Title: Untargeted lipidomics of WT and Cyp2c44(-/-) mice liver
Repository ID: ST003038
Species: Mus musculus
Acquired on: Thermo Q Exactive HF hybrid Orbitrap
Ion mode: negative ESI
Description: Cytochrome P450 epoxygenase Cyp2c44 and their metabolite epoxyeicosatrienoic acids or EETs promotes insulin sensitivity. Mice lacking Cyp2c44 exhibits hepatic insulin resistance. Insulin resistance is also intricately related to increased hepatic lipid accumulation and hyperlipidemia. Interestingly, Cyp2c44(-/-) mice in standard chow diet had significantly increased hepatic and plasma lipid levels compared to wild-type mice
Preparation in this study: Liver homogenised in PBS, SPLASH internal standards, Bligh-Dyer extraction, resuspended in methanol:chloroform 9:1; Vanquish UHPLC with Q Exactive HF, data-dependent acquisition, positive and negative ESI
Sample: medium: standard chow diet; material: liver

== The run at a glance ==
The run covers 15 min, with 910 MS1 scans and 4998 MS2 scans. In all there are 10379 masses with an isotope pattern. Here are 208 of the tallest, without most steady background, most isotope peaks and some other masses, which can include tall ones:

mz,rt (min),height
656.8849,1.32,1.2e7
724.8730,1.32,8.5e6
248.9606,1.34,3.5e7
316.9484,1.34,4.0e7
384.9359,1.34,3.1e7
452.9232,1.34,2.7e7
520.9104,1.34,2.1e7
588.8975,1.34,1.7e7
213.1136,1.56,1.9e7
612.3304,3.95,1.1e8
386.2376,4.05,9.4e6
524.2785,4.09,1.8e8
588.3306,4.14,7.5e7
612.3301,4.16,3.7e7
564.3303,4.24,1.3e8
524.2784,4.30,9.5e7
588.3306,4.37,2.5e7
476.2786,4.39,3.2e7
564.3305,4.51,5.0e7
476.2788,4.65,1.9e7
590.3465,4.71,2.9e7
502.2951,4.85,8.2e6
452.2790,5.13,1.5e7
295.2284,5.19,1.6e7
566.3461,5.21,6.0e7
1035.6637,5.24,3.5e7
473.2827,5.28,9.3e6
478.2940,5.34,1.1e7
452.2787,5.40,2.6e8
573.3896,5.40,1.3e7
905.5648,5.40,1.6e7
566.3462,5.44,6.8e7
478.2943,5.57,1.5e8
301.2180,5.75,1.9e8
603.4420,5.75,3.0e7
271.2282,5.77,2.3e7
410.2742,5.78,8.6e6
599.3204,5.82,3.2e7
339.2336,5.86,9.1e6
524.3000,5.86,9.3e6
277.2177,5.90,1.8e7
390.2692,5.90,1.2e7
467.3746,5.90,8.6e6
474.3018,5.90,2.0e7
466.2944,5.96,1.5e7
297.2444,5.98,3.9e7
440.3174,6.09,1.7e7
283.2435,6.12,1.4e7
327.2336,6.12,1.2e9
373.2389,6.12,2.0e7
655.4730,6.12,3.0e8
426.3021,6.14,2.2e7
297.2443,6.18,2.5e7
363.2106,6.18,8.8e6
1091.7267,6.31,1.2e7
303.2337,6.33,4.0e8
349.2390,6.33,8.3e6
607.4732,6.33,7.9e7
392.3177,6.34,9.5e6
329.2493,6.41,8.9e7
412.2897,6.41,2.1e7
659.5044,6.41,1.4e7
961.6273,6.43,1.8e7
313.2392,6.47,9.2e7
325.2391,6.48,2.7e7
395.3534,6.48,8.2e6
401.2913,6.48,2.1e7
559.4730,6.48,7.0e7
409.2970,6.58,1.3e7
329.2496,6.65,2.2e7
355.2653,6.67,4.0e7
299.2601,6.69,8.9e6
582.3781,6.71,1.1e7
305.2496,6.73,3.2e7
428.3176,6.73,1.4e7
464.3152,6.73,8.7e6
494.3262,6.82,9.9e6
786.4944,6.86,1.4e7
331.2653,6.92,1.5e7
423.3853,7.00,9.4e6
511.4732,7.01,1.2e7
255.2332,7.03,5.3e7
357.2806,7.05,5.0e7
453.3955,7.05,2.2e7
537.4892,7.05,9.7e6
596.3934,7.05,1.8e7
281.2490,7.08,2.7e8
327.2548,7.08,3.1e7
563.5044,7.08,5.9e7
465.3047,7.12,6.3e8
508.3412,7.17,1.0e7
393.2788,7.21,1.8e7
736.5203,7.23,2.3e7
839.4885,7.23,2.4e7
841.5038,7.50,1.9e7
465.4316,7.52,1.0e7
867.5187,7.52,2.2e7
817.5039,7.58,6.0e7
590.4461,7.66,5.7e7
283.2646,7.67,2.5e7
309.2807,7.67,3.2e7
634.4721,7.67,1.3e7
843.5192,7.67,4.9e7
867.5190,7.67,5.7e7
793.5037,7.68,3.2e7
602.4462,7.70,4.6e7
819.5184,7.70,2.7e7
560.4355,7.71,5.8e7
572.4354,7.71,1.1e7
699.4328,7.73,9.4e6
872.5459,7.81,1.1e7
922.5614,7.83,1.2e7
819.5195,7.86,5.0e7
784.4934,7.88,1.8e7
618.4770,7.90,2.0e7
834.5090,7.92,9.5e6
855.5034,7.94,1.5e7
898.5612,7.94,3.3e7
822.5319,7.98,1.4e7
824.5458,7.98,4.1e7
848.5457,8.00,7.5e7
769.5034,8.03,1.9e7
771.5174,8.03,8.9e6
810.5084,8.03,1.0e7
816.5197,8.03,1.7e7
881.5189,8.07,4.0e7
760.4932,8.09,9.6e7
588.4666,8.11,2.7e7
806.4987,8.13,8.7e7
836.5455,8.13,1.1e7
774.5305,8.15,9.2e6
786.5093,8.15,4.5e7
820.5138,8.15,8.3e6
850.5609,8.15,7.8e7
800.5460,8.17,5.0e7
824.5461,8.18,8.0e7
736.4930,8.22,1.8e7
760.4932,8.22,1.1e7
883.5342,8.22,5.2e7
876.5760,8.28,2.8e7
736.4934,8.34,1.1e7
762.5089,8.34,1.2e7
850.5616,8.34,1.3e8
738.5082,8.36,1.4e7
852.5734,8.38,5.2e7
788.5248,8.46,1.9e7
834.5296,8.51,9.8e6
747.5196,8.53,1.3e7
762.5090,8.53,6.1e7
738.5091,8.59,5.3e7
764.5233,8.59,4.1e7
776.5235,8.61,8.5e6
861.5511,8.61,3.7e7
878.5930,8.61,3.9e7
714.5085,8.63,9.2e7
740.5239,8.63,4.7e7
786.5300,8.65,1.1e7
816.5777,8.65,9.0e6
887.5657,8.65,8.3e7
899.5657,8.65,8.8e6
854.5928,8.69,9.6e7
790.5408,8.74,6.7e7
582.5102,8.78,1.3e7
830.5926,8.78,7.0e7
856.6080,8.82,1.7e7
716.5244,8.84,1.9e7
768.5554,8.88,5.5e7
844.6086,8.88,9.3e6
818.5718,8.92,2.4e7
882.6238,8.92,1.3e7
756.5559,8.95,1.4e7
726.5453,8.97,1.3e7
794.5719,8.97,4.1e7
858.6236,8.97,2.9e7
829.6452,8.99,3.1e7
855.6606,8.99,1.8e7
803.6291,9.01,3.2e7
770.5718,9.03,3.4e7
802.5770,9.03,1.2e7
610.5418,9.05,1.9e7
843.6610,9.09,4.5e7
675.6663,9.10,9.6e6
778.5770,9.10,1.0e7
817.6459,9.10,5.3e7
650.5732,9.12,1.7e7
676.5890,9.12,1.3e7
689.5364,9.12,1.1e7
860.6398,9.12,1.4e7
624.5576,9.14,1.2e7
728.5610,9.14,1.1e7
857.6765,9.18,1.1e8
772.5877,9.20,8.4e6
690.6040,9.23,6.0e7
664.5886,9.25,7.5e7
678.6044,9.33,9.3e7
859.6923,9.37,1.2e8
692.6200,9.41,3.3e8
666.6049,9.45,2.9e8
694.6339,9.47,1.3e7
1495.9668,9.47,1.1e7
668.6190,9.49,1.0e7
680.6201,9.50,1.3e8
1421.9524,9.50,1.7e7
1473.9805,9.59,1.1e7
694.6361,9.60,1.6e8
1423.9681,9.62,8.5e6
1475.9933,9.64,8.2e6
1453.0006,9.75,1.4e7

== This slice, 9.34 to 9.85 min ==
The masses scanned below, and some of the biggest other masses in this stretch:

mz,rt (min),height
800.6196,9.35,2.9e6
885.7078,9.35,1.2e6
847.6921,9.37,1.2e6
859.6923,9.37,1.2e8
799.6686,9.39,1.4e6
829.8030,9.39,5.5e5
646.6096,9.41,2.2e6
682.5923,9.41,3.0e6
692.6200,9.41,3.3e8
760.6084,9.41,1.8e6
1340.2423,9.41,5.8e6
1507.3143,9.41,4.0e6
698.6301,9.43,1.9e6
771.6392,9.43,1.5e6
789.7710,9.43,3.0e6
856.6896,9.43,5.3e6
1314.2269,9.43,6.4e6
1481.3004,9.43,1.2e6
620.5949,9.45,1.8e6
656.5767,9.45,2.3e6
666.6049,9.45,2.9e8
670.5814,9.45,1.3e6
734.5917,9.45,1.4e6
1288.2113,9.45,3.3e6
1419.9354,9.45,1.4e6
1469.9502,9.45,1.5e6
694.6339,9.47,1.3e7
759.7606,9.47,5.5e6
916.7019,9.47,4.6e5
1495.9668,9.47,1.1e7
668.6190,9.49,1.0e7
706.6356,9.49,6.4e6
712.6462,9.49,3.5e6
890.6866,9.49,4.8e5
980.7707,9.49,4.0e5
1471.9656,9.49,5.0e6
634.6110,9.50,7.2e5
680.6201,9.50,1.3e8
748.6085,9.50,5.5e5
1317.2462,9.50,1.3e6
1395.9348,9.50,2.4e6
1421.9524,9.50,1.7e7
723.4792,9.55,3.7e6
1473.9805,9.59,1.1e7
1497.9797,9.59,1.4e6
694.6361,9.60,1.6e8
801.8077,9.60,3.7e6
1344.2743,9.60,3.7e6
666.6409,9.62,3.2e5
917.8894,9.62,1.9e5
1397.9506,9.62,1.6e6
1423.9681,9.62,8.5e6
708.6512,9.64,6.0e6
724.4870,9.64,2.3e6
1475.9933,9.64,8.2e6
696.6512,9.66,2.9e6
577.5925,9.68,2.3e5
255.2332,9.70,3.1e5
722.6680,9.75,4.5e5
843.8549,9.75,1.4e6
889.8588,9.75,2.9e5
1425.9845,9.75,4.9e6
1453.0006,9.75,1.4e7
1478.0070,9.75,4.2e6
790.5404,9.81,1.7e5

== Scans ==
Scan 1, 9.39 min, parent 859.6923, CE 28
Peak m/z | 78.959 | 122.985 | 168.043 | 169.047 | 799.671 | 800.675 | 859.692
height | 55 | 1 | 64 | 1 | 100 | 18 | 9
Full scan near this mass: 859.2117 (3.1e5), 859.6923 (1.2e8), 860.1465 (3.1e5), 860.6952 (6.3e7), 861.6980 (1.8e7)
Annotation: Fragments are those of a sphingomyelin. Mass fits SM 42:1;O2, C47H95N2O6P, as [M+HCOO]-. Sum composition; the individual chains are not resolved.
Peak assignments: 78.959 O3P- | 168.043 C4H11NO4P- | 799.671 C46H92N2O6P- | 859.692 C48H96N2O8P- precursor

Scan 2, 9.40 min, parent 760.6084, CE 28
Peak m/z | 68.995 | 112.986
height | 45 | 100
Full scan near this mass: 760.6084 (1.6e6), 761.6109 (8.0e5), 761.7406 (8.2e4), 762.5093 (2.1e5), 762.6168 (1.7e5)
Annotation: Ion formula C44H83NNaO7-; adduct and structure open. This ion alone may not settle the call.
Peak assignments: 68.995 CH2NaO2- | 112.986 C2H2NaO4-

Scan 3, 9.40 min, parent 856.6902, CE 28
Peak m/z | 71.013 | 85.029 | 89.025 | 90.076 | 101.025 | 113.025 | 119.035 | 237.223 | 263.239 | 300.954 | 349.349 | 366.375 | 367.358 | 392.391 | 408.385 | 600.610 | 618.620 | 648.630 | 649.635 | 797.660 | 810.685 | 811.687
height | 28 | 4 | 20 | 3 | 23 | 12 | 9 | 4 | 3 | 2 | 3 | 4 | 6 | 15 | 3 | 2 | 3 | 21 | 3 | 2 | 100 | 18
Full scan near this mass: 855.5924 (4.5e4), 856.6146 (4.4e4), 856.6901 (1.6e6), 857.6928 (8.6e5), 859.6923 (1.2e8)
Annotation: Ion formula C49H94NO10-; adduct and structure open.
Peak assignments: 71.013 C3H3O2- | 85.029 C4H5O2- | 89.025 C3H5O3- | 101.025 C4H5O3- | 113.025 C5H5O3- | 119.035 C4H7O4- | 366.375 C24H48NO- | 367.358 C24H47O2- | 392.391 C26H50NO- | 648.630 C42H82NO3- | 810.685 C48H92NO8-

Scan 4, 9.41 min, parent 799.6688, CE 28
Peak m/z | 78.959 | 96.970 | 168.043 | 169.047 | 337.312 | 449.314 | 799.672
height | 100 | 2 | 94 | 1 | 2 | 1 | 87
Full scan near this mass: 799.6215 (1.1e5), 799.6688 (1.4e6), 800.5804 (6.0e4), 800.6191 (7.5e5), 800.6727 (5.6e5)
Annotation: Elutes with scan 1, whose fragments include this mass, so it may be a piece broken off in the ion source. Going by this scan only: Ion formula C46H92N2O6P-; adduct and structure open. This ion alone may not settle the call.
Peak assignments: 78.959 O3P- | 168.043 C4H11NO4P- | 799.672 C46H92N2O6P- precursor

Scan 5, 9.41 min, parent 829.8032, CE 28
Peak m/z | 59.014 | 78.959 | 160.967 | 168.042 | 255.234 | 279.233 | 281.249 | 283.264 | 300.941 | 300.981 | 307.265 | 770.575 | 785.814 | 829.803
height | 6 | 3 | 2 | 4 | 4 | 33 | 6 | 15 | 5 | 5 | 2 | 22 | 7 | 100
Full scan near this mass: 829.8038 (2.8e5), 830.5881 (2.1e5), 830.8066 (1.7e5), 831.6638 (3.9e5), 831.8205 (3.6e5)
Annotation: Precursor loses CO2 to 785.814. Low-mass fragments fit 59.014 C2H3O2-. Formula: undetermined. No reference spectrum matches.

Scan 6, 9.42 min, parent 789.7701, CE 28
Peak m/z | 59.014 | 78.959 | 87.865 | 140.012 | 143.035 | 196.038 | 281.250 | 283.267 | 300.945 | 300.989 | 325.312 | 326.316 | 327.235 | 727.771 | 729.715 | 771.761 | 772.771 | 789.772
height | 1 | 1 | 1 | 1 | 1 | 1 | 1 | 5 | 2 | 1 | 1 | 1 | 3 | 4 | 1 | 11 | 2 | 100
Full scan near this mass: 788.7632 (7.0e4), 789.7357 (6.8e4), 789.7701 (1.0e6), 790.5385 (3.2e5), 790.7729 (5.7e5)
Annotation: Ion C52H101O4-, likely [M-H]- of C52H102O4; structure open. Likely class: Fatty Acyls.
Peak assignments: 59.014 C2H3O2- | 143.035 C6H7O4- | 281.250 C18H33O2- | 325.312 C21H41O2- | 727.771 C51H99O- | 729.715 C49H93O3- | 771.761 C52H99O3- | 789.772 C52H101O4- precursor
Possible structures for C52H102O4 [M-H]- (probability): dopentacontanedioic acid, O=C(O)CCCCCCCCCCCCCCCCCCCCCCCCCCCCCCCCCCCCCCCCCCCCCCCCCCC(=O)O (0.13) | 2,2-bis(20-methylhenicosyl)octanedioic acid, CC(C)CCCCCCCCCCCCCCCCCCCC(CCCCCCCCCCCCCCCCCCCC(C)C)(CCCCCC(=O)O)C(=O)O (0.06) | none of these (0.81)

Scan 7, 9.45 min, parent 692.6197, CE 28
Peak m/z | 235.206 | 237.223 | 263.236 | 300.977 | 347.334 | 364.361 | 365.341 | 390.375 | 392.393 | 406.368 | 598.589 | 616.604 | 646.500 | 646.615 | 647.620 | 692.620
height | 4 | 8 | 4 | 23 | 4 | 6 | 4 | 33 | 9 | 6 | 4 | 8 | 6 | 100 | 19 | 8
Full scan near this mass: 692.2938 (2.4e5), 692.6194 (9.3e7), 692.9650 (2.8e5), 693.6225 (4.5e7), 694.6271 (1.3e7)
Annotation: Ion formula C43H82NO5-; adduct and structure open. Likely class: Sphingolipids.
Peak assignments: 237.223 C16H29O- | 347.334 C24H43O- | 390.375 C26H48NO- | 616.604 C41H78NO2- | 646.615 C42H80NO3- | 692.620 C43H82NO5- precursor

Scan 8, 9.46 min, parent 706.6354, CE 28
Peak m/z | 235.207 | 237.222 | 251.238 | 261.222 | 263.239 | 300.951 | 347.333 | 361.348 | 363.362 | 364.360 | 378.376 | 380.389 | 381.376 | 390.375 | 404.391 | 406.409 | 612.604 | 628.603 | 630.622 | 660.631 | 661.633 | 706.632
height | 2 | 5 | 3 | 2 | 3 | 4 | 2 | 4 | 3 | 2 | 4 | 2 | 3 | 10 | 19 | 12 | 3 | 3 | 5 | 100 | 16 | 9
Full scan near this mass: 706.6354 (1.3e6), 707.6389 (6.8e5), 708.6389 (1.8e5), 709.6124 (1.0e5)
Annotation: Ion formula C44H84NO5-; adduct and structure open.
Peak assignments: 237.222 C16H29O- | 361.348 C25H45O- | 390.375 C26H48NO- | 404.391 C27H50NO- | 630.622 C42H80NO2- | 660.631 C43H82NO3- | 706.632 C44H84NO5- precursor

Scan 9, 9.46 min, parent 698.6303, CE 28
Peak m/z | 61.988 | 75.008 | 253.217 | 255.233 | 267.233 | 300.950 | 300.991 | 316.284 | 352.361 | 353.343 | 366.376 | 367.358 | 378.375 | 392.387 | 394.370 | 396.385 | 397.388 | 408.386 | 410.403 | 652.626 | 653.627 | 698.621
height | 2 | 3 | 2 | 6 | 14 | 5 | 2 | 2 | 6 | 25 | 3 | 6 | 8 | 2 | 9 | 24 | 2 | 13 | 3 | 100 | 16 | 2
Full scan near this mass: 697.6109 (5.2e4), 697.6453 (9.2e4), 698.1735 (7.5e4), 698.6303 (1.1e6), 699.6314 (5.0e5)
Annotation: Ion formula C42H84NO6-; adduct and structure open.
Peak assignments: 255.233 C16H31O2- | 267.233 C17H31O2- | 353.343 C23H45O2- | 367.358 C24H47O2- | 378.375 C25H48NO- | 394.370 C25H48NO2- | 396.385 C25H50NO2- | 408.386 C26H50NO2- | 652.626 C41H82NO4-

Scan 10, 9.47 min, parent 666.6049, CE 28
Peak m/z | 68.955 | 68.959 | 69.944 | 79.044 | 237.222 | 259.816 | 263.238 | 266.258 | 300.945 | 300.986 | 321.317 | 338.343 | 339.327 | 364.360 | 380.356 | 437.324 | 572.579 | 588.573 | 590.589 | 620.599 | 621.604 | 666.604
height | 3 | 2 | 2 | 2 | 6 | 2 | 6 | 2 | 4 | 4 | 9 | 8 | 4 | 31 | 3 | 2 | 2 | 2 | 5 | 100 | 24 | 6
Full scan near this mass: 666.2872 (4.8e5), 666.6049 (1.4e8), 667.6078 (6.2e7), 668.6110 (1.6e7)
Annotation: Ion formula C41H80NO5-; adduct and structure open.
Peak assignments: 263.238 C18H31O- | 321.317 C22H41O- | 338.343 C22H44NO- | 339.327 C22H43O2- | 364.360 C24H46NO- | 590.589 C39H76NO2- | 620.599 C40H78NO3- | 666.604 C41H80NO5- precursor

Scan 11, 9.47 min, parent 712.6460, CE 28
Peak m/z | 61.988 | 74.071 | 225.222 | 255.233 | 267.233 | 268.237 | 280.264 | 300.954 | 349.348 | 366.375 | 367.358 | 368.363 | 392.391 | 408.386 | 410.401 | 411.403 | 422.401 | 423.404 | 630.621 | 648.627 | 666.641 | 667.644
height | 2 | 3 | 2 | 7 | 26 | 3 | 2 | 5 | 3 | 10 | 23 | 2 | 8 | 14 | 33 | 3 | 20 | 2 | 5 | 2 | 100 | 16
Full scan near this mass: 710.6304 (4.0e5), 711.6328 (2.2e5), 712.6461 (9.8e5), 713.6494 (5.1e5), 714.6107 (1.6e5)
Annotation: Ion formula C43H86NO6-; adduct and structure open.
Peak assignments: 255.233 C16H31O2- | 267.233 C17H31O2- | 366.375 C24H48NO- | 367.358 C24H47O2- | 392.391 C26H50NO- | 408.386 C26H50NO2- | 410.401 C26H52NO2- | 422.401 C27H52NO2- | 630.621 C42H80NO2- | 666.641 C42H84NO4-

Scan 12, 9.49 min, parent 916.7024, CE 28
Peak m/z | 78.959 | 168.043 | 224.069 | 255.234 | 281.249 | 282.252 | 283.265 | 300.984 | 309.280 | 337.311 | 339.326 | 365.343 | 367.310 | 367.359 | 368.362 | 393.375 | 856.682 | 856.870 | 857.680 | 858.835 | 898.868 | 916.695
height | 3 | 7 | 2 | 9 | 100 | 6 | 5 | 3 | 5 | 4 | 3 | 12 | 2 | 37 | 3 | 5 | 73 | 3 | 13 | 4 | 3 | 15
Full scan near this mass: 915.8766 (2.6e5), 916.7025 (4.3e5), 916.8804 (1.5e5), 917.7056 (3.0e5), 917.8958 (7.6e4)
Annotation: phosphatidylcholine; PC 18:1_24:0; C50H98NO8P; [M+HCOO]-.
Peak assignments: 168.043 C4H11NO4P- | 255.234 C16H31O2- | 281.249 C18H33O2- | 283.265 C18H35O2- | 309.280 C20H37O2- | 365.343 C24H45O2- | 367.359 C24H47O2- | 393.375 C26H49O2- | 856.682 C49H95NO8P- | 916.695 C51H99NO10P- precursor

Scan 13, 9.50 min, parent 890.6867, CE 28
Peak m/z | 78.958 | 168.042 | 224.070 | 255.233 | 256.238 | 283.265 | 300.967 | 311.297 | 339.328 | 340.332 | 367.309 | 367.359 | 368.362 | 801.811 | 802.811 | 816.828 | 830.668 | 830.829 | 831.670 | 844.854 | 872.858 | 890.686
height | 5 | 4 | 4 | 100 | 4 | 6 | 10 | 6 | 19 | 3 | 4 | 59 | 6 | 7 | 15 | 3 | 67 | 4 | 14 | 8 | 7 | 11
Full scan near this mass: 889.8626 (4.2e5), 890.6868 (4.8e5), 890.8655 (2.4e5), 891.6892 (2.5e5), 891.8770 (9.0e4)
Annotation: PC 16:0_24:0, C48H96NO8P, [M+HCOO]-; phosphatidylcholine by its class-specific fragments.
Peak assignments: 78.958 O3P- | 255.233 C16H31O2- | 283.265 C18H35O2- | 311.297 C20H39O2- | 339.328 C22H43O2- | 367.359 C24H47O2- | 830.668 C47H93NO8P- | 890.686 C49H97NO10P- precursor

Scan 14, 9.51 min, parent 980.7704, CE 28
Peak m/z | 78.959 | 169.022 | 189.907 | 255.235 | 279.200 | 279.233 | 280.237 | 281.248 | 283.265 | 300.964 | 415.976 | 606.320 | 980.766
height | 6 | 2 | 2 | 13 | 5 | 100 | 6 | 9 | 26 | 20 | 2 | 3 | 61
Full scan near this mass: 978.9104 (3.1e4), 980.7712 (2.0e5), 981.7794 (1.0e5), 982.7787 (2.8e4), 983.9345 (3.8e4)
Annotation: Ion C57H107NO9P-, likely [M-H]- of C57H108NO9P; structure open.
Peak assignments: 78.959 O3P- | 279.233 C18H31O2- | 281.248 C18H33O2- | 283.265 C18H35O2- | 980.766 C57H107NO9P- precursor
Possible structures for C57H108NO9P [M-H]- (probability): CCCCCC=CCC=CCCCCCCCC(=O)OCC(COP(=O)(O)OCCNC(=O)CCCCCCCCCCCCCCC)OC(=O)CCCCCCCCCCCCCCCCC (0.15) | none of these (0.85)

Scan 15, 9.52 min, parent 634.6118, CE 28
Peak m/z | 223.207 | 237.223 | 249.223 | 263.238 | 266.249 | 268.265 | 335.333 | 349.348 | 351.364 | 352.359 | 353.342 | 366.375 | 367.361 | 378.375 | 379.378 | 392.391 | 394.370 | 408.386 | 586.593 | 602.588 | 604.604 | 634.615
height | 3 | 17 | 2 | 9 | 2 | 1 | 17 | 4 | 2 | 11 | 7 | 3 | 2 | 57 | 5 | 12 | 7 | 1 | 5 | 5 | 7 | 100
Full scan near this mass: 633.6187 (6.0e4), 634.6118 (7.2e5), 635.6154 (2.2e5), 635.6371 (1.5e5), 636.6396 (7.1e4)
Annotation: Ion formula C41H80NO3-; adduct and structure open.
Peak assignments: 223.207 C15H27O- | 237.223 C16H29O- | 263.238 C18H31O- | 335.333 C23H43O- | 349.348 C24H45O- | 352.359 C23H46NO- | 353.342 C23H45O2- | 366.375 C24H48NO- | 378.375 C25H48NO- | 392.391 C26H50NO- | 394.370 C25H48NO2- | 586.593 C40H76NO- | 602.588 C40H76NO2- | 604.604 C40H78NO2- | 634.615 C41H80NO3- precursor

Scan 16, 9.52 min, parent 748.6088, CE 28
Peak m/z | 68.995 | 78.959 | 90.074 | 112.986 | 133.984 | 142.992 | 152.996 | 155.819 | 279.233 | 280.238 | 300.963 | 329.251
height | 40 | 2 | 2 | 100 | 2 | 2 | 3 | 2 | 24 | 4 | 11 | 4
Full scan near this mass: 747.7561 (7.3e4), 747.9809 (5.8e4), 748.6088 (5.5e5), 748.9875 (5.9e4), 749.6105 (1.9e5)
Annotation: Probably Cer 41:1;O2, C41H81NO3, as [M+CF3COO]-. This ion alone may not settle the call.
Peak assignments: 68.995 CF3- | 112.986 C2F3O2- | 279.233 C18H31O2-

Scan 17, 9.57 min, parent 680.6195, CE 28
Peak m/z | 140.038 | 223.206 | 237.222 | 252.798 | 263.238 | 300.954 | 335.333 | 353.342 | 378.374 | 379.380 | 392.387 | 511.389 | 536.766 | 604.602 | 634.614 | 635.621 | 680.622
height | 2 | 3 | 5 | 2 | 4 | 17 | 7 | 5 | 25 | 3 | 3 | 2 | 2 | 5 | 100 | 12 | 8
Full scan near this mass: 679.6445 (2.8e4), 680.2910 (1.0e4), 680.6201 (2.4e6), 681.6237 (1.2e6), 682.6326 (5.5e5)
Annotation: Comes out with scan 16, and the two masses fit one molecule, C41H81NO3, as [M+CF3COO]- there and [M+HCOO]- here. So this ion is probably C42H82NO5-.
Peak assignments: 237.222 C16H29O- | 335.333 C23H43O- | 378.374 C25H48NO- | 634.614 C41H80NO3- | 680.622 C42H82NO5- precursor

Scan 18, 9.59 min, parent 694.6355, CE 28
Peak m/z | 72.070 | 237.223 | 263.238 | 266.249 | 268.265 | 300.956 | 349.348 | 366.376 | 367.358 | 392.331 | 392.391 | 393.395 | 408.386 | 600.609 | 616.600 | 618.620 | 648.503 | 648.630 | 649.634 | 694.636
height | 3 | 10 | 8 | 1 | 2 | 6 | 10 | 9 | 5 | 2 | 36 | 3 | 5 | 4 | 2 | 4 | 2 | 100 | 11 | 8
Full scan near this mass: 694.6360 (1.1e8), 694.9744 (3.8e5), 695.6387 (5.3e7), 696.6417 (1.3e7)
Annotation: Ion formula C43H84NO5-; adduct and structure open.
Peak assignments: 237.223 C16H29O- | 263.238 C18H31O- | 349.348 C24H45O- | 366.376 C24H48NO- | 367.358 C24H47O2- | 392.391 C26H50NO- | 408.386 C26H50NO2- | 618.620 C41H80NO2- | 648.630 C42H82NO3- | 694.636 C43H84NO5- precursor

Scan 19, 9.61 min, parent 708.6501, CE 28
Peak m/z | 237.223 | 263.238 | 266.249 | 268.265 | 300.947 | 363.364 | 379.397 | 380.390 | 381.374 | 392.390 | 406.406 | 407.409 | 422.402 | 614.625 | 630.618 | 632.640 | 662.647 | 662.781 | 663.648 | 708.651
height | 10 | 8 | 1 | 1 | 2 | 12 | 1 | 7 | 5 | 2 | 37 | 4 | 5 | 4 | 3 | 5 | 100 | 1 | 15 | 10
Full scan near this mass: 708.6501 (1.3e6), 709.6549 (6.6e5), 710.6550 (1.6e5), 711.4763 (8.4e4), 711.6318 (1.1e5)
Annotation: Ion formula C44H86NO5-; adduct and structure open.
Peak assignments: 237.223 C16H29O- | 263.238 C18H31O- | 363.364 C25H47O- | 380.390 C25H50NO- | 381.374 C25H49O2- | 406.406 C27H52NO- | 422.402 C27H52NO2- | 662.647 C43H84NO3- | 708.651 C44H86NO5- precursor

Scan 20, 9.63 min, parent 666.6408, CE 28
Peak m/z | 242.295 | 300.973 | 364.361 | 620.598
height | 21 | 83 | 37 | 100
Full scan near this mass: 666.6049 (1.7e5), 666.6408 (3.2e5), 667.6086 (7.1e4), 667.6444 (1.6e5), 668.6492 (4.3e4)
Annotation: Ion formula probably C42H84NO4-.

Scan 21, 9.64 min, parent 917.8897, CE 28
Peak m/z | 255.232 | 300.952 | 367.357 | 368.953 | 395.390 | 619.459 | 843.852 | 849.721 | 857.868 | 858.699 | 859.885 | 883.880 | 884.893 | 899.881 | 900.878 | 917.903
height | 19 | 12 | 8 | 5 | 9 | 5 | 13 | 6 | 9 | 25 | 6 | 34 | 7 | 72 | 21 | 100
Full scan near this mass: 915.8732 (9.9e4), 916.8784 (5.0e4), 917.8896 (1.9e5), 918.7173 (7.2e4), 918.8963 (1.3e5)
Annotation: Precursor loses H2O to 899.881, C2H4O2 to 857.868. Formula: undetermined. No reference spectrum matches.

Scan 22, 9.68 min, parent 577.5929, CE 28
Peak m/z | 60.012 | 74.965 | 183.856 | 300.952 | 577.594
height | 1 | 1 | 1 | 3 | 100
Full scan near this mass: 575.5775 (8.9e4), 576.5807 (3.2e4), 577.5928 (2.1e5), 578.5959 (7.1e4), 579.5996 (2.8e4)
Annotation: Reads as inorganic or metal-containing ion.

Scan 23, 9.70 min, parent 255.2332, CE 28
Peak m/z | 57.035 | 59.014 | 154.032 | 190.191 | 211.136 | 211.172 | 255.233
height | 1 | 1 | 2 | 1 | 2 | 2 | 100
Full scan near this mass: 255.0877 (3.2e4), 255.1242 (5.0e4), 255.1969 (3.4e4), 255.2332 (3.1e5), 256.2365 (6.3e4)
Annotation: Ion formula probably C16H31O2-.

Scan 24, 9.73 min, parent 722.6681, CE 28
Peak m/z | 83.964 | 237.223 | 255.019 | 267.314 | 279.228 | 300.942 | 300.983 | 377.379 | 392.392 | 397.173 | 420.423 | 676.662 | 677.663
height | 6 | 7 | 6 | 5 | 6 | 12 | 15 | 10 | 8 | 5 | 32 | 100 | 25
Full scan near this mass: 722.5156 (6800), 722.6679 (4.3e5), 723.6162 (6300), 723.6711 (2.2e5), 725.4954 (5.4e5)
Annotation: Ion formula C45H88NO5-; adduct and structure open.
Peak assignments: 237.223 C16H29O- | 377.379 C26H49O- | 392.392 C26H50NO- | 420.423 C28H54NO- | 676.662 C44H86NO3-

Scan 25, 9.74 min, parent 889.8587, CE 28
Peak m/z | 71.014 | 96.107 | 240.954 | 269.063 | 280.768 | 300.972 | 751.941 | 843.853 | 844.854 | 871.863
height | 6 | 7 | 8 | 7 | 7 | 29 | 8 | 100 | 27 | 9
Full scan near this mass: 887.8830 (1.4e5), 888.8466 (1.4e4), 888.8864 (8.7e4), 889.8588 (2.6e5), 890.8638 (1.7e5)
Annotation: Precursor loses CH2O2 to 843.853. Low-mass fragments fit 71.014 C3H3O2-. Formula: undetermined. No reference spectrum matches.

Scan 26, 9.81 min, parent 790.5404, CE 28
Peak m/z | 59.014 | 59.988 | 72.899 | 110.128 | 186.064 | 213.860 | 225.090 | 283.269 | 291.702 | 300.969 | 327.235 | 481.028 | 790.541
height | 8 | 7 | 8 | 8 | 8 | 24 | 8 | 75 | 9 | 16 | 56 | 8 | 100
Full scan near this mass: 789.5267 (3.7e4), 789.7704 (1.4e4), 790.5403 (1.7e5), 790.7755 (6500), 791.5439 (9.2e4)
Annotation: Ion formula probably C45H77NO8P-.

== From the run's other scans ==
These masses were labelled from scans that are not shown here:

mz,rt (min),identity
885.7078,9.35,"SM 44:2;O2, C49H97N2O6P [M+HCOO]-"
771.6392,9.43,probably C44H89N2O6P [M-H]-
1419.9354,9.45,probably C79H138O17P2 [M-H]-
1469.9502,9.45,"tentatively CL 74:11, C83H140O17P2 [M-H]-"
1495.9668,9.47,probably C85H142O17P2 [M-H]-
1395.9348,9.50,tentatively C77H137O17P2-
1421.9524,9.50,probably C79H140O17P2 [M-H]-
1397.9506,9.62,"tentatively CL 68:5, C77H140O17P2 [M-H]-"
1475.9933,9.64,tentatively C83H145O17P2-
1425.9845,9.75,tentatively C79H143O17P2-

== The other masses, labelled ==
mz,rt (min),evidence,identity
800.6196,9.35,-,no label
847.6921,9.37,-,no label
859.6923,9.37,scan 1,"SM 42:1;O2, C47H95N2O6P [M+HCOO]-"
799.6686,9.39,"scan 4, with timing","C46H92N2O6P-, probably an in-source fragment of the molecule that gives 859.6923 (SM 42:1;O2)"
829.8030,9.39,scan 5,no label
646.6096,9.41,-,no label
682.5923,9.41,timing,probably [M+Cl]- of the molecule that gives 692.6200 (C42H81NO3)
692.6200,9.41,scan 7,"C43H82NO5-, which with 682.5923 and 760.6084 fits [M+HCOO]- of C42H81NO3"
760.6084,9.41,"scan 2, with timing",probably [M+HCOO+HCOONa]- of the molecule that gives 692.6200 (C42H81NO3)
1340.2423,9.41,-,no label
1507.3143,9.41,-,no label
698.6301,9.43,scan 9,C42H84NO6-
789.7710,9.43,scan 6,probably C52H102O4 [M-H]-
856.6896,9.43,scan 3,C49H94NO10-
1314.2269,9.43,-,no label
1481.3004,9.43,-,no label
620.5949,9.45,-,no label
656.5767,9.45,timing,probably [M+Cl]- of the molecule that gives 666.6049 (C40H79NO3)
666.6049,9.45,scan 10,"C41H80NO5-, which with 656.5767 and 734.5917 fits [M+HCOO]- of C40H79NO3"
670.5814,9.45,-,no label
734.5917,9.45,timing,probably [M+HCOO+HCOONa]- of the molecule that gives 666.6049 (C40H79NO3)
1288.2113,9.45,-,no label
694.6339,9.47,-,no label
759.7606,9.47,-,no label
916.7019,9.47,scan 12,"PC 18:1_24:0, C50H98NO8P [M+HCOO]-"
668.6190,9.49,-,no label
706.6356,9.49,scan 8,C44H84NO5-
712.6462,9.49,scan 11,C43H86NO6-
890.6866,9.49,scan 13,"PC 16:0_24:0, C48H96NO8P [M+HCOO]-"
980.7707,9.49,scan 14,probably C57H108NO9P [M-H]-
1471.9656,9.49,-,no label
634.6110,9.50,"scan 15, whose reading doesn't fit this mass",no label
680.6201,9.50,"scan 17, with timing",probably [M+HCOO]- of the molecule that gives 748.6085 (likely Cer 41:1;O2)
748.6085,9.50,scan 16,"likely Cer 41:1;O2, C41H81NO3 [M+CF3COO]-"
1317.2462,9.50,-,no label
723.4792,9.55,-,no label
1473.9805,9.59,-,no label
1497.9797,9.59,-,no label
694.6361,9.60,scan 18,C43H84NO5-
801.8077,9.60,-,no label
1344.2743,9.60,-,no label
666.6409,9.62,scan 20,tentatively C42H84NO4-
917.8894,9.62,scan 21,no label
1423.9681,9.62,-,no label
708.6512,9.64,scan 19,C44H86NO5-
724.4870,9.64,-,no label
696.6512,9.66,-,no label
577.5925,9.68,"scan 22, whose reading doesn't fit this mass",no label
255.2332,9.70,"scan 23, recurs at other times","tentatively C16H31O2- (perhaps background, or a peak's tail)"
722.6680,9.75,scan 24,C45H88NO5-
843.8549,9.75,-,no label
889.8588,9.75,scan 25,no label
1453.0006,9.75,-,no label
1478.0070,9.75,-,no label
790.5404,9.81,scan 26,tentatively C45H77NO8P-

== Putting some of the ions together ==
- At 9.37 min, 2 masses probably come from one molecule, SM 42:1;O2 (C47H95N2O6P): 859.6923 [M+HCOO]- and 799.6686 fragment.
- At 9.41 min, 3 masses probably come from one molecule, C42H81NO3: 692.6200 [M+HCOO]-, 682.5923 [M+Cl]- and 760.6084 [M+HCOO+HCOONa]-.
- At 9.45 min, 3 masses probably come from one molecule, C40H79NO3: 666.6049 [M+HCOO]-, 656.5767 [M+Cl]- and 734.5917 [M+HCOO+HCOONa]-.
- At 9.50 min, 2 masses probably come from one molecule, likely Cer 41:1;O2 (C41H81NO3): 748.6085 [M+CF3COO]- and 680.6201 [M+HCOO]-.